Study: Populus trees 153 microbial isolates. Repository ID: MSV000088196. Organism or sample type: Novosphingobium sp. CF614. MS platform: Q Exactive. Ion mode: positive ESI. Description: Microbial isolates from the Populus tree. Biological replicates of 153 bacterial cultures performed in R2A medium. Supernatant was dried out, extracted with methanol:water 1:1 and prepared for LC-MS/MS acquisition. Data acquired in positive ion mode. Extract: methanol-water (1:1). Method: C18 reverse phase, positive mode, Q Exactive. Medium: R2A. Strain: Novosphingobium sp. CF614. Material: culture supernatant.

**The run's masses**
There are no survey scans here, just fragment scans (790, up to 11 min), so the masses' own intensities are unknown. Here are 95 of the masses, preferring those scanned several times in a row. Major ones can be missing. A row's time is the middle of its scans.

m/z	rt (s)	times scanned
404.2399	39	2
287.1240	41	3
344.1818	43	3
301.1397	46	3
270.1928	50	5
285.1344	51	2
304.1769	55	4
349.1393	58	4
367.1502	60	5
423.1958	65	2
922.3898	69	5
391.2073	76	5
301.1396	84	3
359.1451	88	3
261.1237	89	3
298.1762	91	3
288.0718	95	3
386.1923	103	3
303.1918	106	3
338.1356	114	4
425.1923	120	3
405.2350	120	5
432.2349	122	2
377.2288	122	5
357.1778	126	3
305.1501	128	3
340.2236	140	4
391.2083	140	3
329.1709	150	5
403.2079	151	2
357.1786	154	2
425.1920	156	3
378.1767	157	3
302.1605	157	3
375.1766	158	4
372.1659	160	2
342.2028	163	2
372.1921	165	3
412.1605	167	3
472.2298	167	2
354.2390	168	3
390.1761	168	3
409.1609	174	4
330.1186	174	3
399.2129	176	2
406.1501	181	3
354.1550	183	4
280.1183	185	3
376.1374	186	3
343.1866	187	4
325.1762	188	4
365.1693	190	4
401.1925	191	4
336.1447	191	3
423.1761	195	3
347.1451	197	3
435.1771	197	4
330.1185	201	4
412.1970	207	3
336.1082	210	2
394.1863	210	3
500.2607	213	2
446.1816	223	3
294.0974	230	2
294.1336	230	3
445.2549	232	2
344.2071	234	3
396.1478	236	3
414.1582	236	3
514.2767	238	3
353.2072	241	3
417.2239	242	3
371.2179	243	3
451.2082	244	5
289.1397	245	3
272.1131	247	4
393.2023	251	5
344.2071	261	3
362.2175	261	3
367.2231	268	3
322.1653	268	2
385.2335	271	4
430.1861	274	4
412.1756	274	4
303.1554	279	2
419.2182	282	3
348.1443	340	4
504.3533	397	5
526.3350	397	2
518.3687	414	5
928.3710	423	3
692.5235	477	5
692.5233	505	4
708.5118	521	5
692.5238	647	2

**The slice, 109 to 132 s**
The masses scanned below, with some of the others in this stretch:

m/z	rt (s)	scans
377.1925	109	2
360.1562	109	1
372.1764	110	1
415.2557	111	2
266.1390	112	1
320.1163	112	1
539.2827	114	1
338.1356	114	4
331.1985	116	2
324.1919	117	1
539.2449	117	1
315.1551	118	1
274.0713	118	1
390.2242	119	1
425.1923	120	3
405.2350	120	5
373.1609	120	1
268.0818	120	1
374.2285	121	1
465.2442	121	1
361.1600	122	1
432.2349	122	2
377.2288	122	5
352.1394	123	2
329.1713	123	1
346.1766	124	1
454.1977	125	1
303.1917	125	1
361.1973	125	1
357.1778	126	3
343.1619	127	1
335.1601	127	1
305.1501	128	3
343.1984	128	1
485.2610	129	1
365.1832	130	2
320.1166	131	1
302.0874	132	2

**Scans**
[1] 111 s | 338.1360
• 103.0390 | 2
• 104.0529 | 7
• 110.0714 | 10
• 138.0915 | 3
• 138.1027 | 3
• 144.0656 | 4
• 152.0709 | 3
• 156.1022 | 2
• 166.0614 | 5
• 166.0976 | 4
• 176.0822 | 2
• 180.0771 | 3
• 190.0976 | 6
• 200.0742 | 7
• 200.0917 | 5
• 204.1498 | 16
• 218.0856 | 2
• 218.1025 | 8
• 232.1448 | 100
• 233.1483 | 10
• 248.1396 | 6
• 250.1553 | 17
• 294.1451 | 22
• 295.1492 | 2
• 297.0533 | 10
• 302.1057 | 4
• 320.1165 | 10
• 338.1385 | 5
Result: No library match. Candidate ion formulas, none certain: C15H20N3O6+ 0.16. Low-mass fragments fit 110.0714 C5H8N3+.

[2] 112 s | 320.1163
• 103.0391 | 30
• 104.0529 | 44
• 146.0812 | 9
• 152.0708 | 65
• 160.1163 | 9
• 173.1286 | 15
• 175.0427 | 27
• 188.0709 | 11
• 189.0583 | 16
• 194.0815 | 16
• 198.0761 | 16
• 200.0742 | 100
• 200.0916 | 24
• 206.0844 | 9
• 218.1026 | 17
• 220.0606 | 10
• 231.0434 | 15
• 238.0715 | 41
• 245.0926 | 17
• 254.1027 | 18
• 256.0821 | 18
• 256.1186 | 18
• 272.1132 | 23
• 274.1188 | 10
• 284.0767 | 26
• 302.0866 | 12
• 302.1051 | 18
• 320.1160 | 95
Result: Best ion formula, uncertain: C13H22NO6S+. This ion alone may not settle the call.

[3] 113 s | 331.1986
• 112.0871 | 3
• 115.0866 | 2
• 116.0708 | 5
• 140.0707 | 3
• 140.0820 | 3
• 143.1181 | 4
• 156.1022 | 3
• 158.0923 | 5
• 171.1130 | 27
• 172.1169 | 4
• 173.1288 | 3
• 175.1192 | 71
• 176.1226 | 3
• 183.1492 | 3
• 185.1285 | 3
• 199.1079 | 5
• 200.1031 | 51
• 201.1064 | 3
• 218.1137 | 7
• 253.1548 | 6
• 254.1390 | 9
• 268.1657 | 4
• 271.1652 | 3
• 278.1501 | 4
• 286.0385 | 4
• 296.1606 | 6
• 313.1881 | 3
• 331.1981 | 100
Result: C14H27N4O5+; most likely C14H26N4O5 as [M+H]+. No structure assigned.

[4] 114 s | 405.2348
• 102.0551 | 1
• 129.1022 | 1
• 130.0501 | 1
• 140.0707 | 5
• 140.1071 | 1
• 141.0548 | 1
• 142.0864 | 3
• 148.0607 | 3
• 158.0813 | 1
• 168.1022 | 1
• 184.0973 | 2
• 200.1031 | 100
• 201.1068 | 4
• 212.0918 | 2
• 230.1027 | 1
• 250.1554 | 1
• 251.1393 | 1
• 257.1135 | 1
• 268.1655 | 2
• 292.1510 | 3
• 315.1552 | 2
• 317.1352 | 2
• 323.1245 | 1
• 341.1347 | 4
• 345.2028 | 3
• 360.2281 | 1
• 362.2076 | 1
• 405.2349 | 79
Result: C17H33N4O7+; most likely C17H32N4O7 as [M+H]+. No structure assigned. This scan alone may not settle the call.

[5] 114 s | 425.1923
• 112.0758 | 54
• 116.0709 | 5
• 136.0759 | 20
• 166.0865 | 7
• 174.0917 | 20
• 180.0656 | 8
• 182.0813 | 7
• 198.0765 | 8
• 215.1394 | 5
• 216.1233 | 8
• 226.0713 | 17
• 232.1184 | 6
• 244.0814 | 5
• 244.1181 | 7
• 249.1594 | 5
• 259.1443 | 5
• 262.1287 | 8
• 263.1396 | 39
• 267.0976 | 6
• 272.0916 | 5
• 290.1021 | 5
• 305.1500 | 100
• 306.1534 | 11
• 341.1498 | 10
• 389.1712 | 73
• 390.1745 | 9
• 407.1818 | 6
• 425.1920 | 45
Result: C20H29N2O8+; most likely C20H28N2O8 as [M+H]+. No structure assigned.

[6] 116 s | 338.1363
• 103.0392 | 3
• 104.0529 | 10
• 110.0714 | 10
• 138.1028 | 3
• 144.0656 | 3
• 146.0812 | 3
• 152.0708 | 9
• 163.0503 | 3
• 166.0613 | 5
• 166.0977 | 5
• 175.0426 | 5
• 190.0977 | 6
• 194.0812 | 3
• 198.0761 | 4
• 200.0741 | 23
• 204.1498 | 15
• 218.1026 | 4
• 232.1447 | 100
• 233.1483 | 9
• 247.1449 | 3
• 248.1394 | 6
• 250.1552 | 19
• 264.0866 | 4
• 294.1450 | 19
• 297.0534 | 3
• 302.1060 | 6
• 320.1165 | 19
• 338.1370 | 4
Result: Best ion formula, uncertain: C15H20N3O6+. This scan alone may not settle the call.

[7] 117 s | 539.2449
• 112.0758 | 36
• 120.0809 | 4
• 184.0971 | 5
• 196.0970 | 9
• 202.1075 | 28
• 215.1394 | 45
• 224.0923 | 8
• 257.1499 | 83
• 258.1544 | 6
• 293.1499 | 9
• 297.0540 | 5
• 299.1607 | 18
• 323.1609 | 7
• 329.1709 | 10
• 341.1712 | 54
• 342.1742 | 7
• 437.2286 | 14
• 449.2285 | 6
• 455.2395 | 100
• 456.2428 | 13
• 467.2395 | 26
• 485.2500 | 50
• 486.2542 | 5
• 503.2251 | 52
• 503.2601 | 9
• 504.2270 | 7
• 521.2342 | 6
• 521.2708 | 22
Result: C22H39N2O13+; most likely C22H38N2O13 as [M+H]+. No structure assigned.

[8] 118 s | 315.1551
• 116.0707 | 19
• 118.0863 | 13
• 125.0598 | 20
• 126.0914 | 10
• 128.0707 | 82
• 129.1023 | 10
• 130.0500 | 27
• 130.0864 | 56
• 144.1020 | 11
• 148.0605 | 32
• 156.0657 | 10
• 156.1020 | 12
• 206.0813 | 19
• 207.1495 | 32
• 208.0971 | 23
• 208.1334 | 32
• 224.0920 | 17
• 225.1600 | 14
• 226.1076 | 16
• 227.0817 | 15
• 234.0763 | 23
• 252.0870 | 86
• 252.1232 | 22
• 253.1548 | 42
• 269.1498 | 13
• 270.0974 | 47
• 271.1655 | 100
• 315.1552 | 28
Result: Ion formula C14H23N2O6+; adduct and structure open.

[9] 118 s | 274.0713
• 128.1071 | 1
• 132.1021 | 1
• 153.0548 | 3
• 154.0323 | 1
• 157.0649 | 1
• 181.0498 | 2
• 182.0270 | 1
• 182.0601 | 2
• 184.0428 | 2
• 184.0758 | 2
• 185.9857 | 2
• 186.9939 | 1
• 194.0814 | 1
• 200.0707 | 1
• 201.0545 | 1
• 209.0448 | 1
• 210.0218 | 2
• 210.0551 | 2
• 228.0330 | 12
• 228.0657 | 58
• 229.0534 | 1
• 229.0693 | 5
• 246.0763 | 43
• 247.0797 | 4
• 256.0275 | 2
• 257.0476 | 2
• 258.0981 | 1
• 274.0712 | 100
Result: C14H12NO5+; most likely C14H11NO5 as [M+H]+. No structure assigned.

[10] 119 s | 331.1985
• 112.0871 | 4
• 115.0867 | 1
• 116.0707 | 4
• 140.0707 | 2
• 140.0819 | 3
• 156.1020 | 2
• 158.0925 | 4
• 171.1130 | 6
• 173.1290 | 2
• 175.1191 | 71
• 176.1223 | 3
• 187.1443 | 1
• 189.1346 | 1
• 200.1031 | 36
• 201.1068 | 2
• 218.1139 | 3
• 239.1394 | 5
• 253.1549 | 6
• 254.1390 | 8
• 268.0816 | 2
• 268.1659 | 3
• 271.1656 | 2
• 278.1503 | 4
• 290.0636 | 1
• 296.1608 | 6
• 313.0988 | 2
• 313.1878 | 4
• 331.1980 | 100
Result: C14H27N4O5+; most likely C14H26N4O5 as [M+H]+. No structure assigned.

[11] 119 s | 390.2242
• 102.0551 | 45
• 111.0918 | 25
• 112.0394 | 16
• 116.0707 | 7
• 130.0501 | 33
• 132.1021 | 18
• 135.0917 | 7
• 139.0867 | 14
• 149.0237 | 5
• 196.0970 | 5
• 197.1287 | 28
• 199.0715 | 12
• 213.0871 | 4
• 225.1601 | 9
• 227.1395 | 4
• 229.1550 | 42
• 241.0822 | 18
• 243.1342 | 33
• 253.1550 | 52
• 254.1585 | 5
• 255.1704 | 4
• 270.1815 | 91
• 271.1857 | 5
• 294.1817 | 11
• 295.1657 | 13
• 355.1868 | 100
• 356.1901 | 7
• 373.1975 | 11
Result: Best ion formula, uncertain: C17H32N3O7+.

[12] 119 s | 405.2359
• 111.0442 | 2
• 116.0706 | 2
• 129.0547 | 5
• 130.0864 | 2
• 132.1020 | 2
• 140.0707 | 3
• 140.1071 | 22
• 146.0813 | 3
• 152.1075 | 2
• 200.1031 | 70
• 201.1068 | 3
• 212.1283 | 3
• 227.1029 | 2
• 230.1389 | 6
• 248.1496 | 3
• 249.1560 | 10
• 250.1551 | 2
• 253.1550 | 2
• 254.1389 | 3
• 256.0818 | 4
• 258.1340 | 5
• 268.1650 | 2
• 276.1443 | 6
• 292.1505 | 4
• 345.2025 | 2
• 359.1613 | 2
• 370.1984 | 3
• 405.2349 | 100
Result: C17H33N4O7+; most likely C17H32N4O7 as [M+H]+. No structure assigned.

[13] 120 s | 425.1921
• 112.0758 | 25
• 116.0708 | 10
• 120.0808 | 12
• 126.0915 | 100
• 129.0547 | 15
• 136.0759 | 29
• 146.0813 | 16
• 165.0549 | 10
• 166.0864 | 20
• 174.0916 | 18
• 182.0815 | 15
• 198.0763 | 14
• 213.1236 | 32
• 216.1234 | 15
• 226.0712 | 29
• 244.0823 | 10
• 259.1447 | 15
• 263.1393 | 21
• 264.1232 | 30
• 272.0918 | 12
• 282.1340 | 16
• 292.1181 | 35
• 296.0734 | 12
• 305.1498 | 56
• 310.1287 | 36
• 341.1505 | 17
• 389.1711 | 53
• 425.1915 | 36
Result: C20H29N2O8+; most likely C20H28N2O8 as [M+H]+. No structure assigned. Likely class: Carboxylic acids and derivatives.

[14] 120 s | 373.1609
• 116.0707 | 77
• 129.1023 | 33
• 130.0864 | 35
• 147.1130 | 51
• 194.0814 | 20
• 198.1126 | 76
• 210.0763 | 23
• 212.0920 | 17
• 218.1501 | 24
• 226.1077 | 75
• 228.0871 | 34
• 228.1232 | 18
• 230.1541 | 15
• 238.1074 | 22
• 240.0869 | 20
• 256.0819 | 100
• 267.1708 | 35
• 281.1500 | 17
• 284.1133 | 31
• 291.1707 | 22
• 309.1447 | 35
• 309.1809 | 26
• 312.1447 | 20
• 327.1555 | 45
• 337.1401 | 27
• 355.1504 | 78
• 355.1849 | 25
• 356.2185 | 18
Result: C16H25N2O8+; most likely C16H24N2O8 as [M+H]+. No structure assigned.

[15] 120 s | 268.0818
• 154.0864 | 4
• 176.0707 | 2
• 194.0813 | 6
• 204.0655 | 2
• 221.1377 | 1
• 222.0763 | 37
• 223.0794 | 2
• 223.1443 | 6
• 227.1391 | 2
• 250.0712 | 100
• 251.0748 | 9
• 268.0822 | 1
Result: C12H14NO6+; most likely C12H13NO6 as [M+H]+. No structure assigned.

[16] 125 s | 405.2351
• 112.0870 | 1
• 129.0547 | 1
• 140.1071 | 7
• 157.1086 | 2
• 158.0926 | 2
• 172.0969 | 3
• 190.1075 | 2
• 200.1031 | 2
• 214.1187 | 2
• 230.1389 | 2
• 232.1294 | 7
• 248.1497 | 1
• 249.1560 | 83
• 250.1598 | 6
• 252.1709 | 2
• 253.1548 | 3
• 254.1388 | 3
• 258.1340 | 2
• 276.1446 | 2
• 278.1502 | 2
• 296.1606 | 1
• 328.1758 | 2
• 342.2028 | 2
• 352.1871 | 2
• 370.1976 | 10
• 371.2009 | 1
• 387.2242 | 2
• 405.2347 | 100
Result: C17H33N4O7+; most likely C17H32N4O7 as [M+H]+. No structure assigned.

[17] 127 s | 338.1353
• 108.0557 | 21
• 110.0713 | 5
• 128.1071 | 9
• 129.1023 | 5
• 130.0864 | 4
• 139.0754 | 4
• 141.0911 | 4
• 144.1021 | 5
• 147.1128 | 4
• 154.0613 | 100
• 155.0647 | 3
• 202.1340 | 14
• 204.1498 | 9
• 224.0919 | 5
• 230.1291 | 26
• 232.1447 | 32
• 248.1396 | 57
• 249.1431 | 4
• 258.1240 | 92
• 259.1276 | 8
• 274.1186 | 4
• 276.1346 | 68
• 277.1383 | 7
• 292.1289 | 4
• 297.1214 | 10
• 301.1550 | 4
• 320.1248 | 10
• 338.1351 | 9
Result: Best ion formula, uncertain: C15H20N3O6+.

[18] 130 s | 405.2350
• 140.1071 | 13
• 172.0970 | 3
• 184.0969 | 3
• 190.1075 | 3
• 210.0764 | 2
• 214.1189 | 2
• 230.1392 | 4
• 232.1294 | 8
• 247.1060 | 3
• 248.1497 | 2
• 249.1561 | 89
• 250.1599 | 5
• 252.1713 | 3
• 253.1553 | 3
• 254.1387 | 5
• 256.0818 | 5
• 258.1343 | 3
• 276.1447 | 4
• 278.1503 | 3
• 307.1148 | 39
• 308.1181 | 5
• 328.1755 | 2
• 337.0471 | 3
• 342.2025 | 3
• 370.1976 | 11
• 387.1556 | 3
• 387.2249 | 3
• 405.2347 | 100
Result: C17H33N4O7+; most likely C17H32N4O7 as [M+H]+. No structure assigned.

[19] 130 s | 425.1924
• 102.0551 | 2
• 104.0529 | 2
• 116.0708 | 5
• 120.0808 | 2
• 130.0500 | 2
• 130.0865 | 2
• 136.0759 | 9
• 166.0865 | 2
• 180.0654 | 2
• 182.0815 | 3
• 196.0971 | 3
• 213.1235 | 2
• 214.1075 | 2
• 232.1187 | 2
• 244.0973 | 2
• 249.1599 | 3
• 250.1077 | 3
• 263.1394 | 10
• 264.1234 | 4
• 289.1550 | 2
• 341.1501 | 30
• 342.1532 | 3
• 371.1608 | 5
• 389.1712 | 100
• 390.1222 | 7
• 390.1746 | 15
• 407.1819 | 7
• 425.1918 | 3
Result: C20H29N2O8+; most likely C20H28N2O8 as [M+H]+. No structure assigned. Likely class: Carboxylic acids and derivatives.
Possible structures for C20H28N2O8 [M+H]+ (probability):
- 0.07 O=C(O)C(Cc1ccccc1)NC(=O)C1CCCN1CC(=O)C(O)C(O)C(O)CO (in silico)
- 0.06 O=C(O)C(Cc1ccccc1)NC(=O)C1CCCN1CC1(O)OC(CO)C(O)C1O (in silico)
- 0.87 not listed

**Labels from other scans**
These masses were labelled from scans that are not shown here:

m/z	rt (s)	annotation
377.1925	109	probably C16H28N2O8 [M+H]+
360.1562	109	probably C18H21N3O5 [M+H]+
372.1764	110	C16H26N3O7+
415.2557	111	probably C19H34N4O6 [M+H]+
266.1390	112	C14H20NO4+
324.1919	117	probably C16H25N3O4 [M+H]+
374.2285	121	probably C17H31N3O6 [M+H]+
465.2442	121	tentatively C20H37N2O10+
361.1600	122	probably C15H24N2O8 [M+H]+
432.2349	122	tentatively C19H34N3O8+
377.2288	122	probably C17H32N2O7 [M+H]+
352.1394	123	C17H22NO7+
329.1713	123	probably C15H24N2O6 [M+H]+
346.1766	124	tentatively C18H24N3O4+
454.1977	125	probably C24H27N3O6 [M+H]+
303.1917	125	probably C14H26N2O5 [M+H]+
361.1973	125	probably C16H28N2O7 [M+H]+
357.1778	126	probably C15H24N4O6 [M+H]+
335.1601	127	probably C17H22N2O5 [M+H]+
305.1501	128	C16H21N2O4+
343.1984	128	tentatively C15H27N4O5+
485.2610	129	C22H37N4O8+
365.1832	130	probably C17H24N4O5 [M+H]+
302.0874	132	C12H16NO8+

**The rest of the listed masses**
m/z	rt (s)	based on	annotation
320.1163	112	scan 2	tentatively C13H22NO6S+
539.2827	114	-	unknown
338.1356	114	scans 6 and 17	tentatively C15H20N3O6+
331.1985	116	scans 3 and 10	probably C14H26N4O5 [M+H]+
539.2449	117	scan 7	probably C22H38N2O13 [M+H]+
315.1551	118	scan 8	C14H23N2O6+
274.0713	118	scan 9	probably C14H11NO5 [M+H]+
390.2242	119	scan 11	tentatively C17H32N3O7+
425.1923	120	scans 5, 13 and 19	probably C20H28N2O8 [M+H]+
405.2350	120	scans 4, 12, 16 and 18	probably C17H32N4O7 [M+H]+
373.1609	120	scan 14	probably C16H24N2O8 [M+H]+
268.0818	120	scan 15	probably C12H13NO6 [M+H]+
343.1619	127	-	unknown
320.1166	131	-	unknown